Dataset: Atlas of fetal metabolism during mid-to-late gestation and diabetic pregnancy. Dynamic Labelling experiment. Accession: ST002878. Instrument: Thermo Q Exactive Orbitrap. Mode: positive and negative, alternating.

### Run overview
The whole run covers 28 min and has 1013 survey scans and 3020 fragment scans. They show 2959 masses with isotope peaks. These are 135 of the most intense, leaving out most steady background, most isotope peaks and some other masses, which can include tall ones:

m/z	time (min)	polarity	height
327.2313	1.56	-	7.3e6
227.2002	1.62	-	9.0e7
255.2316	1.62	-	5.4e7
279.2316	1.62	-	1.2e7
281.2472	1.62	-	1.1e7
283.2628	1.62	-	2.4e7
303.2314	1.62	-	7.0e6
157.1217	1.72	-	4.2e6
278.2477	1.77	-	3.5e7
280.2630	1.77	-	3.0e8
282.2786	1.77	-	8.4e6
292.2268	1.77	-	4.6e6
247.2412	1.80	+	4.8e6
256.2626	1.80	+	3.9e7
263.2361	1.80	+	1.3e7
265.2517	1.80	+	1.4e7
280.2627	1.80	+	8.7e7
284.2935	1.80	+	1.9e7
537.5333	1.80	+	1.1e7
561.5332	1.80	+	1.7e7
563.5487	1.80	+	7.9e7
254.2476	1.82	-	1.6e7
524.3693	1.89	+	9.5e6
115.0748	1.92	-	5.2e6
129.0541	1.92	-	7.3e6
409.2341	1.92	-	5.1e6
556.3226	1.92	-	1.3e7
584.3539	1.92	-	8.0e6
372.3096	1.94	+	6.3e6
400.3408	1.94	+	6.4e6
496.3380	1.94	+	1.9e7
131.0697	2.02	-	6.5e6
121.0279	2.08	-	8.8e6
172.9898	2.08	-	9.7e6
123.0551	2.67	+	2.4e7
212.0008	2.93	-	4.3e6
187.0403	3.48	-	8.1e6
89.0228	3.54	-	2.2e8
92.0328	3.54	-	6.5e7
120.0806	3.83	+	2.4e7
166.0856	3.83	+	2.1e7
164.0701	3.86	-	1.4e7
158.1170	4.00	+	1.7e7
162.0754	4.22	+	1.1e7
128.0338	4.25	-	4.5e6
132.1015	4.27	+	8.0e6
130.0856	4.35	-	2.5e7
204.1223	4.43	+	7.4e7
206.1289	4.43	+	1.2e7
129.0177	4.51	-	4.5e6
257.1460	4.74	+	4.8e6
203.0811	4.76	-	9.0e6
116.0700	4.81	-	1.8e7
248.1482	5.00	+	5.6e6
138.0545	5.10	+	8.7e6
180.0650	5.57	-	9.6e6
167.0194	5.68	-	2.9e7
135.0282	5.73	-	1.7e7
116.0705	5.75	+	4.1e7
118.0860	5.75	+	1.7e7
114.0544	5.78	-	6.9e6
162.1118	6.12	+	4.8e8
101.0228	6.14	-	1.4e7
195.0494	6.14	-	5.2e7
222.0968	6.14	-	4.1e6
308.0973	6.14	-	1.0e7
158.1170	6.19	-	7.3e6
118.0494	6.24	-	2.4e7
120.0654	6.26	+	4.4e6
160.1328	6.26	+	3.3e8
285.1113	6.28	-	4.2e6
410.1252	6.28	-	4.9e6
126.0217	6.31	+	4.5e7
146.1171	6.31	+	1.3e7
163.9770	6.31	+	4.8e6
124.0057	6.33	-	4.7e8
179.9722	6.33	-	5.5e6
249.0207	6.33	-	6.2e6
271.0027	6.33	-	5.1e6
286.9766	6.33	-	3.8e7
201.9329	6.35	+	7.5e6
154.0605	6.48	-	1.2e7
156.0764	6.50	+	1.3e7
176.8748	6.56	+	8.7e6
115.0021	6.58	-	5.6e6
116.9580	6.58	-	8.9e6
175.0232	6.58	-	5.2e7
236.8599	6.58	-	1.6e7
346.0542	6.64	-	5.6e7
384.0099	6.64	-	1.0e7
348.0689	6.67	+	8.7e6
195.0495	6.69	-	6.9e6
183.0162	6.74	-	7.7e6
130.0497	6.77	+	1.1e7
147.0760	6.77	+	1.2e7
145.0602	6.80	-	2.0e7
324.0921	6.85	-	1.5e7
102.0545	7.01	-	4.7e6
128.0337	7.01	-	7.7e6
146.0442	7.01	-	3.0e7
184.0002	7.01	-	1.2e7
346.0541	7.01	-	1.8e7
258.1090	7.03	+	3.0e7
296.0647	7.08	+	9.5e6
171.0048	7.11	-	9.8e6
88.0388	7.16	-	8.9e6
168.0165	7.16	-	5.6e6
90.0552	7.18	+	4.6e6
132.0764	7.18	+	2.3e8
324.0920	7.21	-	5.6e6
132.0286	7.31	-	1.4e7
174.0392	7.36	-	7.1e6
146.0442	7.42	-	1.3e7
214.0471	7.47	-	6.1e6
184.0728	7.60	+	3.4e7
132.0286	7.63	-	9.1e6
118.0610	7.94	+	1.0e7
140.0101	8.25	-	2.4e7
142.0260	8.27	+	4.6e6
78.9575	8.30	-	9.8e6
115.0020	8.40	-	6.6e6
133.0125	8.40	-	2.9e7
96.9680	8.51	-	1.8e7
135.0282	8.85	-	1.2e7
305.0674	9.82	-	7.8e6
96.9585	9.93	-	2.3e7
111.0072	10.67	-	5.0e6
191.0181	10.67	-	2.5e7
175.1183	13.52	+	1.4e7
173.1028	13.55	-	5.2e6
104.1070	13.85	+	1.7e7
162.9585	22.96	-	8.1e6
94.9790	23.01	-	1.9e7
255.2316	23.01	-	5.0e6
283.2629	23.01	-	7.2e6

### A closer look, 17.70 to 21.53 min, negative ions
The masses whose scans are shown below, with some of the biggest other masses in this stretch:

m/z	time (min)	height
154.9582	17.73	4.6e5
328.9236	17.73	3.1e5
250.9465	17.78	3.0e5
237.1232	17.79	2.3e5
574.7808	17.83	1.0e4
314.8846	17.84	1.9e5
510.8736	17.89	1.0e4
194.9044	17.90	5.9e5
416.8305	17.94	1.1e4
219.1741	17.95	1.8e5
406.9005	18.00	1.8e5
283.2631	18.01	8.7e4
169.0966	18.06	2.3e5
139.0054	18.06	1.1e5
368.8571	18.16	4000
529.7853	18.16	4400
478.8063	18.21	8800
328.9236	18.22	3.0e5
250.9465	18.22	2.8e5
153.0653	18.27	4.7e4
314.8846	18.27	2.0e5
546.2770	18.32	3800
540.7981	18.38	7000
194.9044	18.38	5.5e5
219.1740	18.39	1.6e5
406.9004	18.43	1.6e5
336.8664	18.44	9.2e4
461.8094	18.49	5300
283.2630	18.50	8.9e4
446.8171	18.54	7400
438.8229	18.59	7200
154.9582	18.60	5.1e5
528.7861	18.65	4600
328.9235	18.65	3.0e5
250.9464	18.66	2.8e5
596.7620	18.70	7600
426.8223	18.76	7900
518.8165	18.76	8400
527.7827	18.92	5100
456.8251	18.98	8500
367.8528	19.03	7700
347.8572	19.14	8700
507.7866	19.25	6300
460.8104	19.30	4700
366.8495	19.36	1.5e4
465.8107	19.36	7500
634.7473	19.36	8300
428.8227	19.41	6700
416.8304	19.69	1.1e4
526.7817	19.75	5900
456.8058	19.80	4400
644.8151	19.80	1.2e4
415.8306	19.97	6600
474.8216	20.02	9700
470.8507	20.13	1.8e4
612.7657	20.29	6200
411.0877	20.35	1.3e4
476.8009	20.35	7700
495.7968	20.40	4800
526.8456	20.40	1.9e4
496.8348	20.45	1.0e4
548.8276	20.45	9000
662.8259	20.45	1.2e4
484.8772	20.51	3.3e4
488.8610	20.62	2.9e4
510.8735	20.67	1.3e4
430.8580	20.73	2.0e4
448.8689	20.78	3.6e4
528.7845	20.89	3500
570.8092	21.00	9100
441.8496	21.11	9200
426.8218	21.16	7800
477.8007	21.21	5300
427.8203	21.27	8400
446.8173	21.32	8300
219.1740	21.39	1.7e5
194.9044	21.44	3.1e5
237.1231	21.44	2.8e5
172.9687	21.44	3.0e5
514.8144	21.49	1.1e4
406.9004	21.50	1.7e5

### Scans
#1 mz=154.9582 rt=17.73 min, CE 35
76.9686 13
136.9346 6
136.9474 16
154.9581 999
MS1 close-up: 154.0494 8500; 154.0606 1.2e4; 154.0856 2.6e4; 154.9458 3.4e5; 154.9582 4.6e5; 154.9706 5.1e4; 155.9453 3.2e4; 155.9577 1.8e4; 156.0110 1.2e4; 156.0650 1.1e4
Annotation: Reads as inorganic or metal-containing ion. This scan alone may not settle the call.

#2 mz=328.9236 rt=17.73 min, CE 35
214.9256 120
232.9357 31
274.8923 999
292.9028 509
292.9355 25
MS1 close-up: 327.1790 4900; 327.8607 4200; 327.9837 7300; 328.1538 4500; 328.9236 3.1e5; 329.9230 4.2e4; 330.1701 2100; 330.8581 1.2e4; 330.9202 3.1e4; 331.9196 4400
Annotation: Reads as inorganic or metal-containing ion.

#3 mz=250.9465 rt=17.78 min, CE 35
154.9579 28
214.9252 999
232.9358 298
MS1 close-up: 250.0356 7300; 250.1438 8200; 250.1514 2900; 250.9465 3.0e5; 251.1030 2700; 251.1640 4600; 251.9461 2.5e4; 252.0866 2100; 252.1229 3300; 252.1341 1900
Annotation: Reads as inorganic or metal-containing ion.

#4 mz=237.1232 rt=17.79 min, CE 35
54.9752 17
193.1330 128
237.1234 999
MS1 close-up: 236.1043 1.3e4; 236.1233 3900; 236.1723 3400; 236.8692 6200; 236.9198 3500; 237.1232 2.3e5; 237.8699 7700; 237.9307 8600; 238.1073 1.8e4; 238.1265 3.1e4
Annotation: The ion is C12H17N2O3-. This scan alone may not settle the call.

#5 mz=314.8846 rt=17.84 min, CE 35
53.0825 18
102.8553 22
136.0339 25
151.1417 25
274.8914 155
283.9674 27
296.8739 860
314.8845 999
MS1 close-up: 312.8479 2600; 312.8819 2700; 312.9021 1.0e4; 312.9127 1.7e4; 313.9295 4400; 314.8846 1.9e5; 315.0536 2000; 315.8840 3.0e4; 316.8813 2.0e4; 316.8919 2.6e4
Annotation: Reads as inorganic or metal-containing ion.

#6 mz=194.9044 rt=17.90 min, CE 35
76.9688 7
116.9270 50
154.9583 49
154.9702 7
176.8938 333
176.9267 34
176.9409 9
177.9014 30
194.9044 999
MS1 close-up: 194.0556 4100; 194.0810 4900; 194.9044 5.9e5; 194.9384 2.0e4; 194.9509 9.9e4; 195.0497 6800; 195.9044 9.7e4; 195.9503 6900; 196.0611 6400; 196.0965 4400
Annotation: Reads as inorganic or metal-containing ion.

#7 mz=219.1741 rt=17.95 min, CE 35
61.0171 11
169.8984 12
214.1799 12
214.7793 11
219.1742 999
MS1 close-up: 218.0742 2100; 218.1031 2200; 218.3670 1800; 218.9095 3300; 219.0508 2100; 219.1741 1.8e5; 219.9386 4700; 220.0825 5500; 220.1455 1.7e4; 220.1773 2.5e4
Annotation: Tentative composition C15H23O-.

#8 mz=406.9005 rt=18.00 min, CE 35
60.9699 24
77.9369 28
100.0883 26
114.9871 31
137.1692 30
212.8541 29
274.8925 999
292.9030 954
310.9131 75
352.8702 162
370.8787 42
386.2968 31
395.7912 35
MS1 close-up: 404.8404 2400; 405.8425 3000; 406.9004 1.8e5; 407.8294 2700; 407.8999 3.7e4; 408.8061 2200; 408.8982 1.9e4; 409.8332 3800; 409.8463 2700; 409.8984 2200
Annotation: Reads as inorganic or metal-containing ion.

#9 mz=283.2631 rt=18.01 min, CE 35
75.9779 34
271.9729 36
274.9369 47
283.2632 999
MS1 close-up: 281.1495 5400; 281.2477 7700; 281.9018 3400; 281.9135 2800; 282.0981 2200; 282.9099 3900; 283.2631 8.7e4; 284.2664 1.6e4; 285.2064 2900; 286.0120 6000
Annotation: The ion is C18H35O2-.

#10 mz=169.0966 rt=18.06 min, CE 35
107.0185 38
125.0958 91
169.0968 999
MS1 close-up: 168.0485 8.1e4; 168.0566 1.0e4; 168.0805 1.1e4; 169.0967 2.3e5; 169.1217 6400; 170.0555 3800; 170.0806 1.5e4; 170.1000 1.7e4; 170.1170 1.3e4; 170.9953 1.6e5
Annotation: The ion is C8H13N2O2-. This scan alone may not settle the call.

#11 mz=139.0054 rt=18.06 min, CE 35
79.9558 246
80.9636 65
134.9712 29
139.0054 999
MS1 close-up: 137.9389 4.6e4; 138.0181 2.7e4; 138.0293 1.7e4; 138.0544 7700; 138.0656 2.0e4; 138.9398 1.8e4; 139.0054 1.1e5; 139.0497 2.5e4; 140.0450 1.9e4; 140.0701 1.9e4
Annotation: Reads as inorganic or metal-containing ion.

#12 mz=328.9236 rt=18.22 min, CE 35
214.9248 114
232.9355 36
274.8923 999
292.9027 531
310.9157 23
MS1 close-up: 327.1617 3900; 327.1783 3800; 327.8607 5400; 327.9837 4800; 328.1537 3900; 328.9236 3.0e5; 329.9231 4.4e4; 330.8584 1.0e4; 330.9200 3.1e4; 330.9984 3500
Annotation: Reads as inorganic or metal-containing ion.

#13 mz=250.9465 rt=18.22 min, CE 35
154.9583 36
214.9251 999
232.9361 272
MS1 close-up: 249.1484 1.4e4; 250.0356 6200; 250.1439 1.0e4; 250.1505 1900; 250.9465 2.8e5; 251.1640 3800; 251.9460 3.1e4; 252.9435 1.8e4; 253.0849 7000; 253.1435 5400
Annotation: Reads as inorganic or metal-containing ion.

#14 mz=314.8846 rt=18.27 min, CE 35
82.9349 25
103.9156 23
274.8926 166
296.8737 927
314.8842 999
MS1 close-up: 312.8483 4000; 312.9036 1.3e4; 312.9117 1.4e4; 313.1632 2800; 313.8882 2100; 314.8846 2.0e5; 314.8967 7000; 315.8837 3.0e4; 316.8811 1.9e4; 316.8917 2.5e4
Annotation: Reads as inorganic or metal-containing ion.

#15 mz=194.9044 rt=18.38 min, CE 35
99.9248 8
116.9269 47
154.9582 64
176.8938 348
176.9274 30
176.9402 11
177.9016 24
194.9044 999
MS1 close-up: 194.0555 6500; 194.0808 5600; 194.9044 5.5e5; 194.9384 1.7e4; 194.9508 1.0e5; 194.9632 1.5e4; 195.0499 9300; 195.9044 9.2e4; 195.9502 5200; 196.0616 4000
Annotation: Reads as inorganic or metal-containing ion.

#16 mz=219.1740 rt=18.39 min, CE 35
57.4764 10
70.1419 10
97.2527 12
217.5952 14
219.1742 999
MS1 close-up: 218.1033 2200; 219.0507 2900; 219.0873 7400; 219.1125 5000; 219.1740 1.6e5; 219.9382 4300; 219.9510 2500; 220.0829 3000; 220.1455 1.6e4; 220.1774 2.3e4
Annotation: Tentative composition C15H23O-. This scan alone may not settle the call.

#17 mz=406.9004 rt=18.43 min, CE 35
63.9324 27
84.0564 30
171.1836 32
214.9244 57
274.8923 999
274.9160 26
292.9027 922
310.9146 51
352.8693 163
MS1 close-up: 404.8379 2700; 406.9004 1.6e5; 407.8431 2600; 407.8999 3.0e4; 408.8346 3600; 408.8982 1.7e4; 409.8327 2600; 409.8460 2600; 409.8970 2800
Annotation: Reads as inorganic or metal-containing ion.

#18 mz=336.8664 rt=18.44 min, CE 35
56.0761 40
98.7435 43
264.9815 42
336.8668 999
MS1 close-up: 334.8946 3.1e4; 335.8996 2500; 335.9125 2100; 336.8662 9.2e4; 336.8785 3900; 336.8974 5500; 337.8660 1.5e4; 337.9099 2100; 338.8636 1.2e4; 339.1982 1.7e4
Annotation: Reads as inorganic or metal-containing ion. This scan alone may not settle the call.

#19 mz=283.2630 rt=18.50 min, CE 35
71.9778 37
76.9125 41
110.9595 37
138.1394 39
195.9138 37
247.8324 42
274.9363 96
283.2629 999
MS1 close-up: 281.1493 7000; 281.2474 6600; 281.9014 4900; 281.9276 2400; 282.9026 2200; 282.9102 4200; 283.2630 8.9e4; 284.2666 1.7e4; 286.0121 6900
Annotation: Tentative composition C18H35O2-.

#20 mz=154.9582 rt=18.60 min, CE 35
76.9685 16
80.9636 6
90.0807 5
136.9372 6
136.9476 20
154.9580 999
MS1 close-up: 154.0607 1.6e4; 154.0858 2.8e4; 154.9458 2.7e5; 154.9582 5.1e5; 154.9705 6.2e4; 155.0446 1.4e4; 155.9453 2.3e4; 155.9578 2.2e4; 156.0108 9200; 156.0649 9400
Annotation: Reads as inorganic or metal-containing ion. This scan alone may not settle the call.

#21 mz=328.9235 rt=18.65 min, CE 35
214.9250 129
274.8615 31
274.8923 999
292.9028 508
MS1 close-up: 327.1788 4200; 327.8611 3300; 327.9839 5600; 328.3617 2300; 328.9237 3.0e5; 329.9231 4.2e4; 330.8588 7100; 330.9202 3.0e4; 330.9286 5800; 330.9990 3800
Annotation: Reads as inorganic or metal-containing ion.

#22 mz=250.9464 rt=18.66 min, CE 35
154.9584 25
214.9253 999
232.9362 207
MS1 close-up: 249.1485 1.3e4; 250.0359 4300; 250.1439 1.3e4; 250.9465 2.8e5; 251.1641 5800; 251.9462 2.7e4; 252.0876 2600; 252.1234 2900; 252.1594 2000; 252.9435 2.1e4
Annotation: Reads as inorganic or metal-containing ion.

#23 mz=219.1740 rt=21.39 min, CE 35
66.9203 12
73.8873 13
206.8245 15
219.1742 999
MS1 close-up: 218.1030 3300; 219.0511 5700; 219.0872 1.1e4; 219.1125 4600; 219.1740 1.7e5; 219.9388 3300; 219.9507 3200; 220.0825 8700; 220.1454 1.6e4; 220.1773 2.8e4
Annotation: Tentative composition C15H23O-.

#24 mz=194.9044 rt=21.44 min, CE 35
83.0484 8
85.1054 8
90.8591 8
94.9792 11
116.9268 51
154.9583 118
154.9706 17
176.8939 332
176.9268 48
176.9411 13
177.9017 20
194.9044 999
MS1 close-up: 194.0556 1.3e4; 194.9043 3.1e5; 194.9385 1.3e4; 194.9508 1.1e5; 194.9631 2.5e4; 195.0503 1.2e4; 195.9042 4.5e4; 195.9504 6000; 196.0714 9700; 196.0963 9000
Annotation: Reads as inorganic or metal-containing ion.

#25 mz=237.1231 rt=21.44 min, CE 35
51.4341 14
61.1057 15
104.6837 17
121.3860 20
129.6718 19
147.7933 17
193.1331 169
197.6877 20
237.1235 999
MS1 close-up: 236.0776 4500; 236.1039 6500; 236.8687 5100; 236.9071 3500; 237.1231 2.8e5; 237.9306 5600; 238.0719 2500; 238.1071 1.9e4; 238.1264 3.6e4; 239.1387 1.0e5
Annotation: The ion is C12H17N2O3-. This scan alone may not settle the call.

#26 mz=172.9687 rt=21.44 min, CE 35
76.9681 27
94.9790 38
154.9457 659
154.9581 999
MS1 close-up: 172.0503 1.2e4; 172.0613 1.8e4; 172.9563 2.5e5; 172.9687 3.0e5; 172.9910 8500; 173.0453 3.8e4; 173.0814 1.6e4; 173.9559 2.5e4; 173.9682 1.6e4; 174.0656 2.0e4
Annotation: Reads as inorganic or metal-containing ion. The spectrum may be mixed.

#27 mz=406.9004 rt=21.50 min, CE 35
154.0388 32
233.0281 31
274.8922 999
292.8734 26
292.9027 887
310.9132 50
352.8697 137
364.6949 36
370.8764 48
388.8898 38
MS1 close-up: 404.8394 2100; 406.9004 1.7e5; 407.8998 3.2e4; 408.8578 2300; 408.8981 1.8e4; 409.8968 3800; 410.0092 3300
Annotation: Reads as inorganic or metal-containing ion.

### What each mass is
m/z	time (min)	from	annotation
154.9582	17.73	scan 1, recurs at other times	probably an inorganic or metal-containing ion (perhaps background, or a peak's tail)
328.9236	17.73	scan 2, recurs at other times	probably an inorganic or metal-containing ion (perhaps background, or a peak's tail)
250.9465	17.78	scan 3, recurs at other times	probably an inorganic or metal-containing ion (perhaps background, or a peak's tail)
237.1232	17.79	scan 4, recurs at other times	probably C12H17N2O3- (perhaps background, or a peak's tail)
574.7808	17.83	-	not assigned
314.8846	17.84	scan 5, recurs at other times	probably an inorganic or metal-containing ion (perhaps background, or a peak's tail)
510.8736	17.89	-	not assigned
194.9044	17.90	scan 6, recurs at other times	probably an inorganic or metal-containing ion (perhaps background, or a peak's tail)
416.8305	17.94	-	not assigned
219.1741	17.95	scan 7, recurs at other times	tentatively C15H23O- (perhaps background, or a peak's tail)
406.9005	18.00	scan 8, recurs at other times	probably an inorganic or metal-containing ion (perhaps background, or a peak's tail)
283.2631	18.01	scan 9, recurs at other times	probably C18H35O2- (perhaps background, or a peak's tail)
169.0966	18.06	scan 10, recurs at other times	probably C8H13N2O2- (perhaps background, or a peak's tail)
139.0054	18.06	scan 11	probably an inorganic or metal-containing ion
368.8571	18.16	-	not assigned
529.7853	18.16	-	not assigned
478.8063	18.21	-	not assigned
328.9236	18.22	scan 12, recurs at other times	probably an inorganic or metal-containing ion (perhaps background, or a peak's tail)
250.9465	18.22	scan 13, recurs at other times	probably an inorganic or metal-containing ion (perhaps background, or a peak's tail)
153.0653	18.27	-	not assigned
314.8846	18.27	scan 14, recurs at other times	probably an inorganic or metal-containing ion (perhaps background, or a peak's tail)
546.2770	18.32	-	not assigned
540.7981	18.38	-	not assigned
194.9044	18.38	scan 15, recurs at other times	probably an inorganic or metal-containing ion (perhaps background, or a peak's tail)
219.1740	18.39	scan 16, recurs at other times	tentatively C15H23O- (perhaps background, or a peak's tail)
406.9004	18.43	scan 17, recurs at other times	probably an inorganic or metal-containing ion (perhaps background, or a peak's tail)
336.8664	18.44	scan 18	probably an inorganic or metal-containing ion
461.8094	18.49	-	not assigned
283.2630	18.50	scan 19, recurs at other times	tentatively C18H35O2- (perhaps background, or a peak's tail)
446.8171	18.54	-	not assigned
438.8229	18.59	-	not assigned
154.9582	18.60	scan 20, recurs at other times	probably an inorganic or metal-containing ion (perhaps background, or a peak's tail)
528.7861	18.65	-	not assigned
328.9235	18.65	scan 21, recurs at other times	probably an inorganic or metal-containing ion (perhaps background, or a peak's tail)
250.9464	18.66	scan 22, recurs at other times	probably an inorganic or metal-containing ion (perhaps background, or a peak's tail)
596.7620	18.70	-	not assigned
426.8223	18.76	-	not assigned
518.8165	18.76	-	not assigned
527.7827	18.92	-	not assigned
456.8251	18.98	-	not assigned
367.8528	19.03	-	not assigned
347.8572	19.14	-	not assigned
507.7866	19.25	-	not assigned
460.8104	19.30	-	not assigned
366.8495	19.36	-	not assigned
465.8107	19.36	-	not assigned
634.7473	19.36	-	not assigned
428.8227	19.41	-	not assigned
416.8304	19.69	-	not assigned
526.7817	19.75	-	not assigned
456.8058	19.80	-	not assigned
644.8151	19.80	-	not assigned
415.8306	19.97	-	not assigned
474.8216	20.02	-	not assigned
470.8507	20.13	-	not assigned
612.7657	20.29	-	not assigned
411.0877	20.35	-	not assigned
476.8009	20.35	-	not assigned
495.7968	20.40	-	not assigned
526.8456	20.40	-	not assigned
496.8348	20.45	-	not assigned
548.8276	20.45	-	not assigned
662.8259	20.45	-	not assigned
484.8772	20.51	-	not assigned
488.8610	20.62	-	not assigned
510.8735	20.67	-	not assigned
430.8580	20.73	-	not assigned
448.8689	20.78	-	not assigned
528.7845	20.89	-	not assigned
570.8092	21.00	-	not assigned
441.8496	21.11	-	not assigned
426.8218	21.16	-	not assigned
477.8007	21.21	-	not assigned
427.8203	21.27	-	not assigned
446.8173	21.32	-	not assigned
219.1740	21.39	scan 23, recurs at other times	tentatively C15H23O- (perhaps background, or a peak's tail)
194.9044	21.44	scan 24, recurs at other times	probably an inorganic or metal-containing ion (perhaps background, or a peak's tail)
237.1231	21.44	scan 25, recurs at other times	probably C12H17N2O3- (perhaps background, or a peak's tail)
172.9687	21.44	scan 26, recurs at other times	probably an inorganic or metal-containing ion (perhaps background, or a peak's tail)
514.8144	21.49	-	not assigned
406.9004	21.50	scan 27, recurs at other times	probably an inorganic or metal-containing ion (perhaps background, or a peak's tail)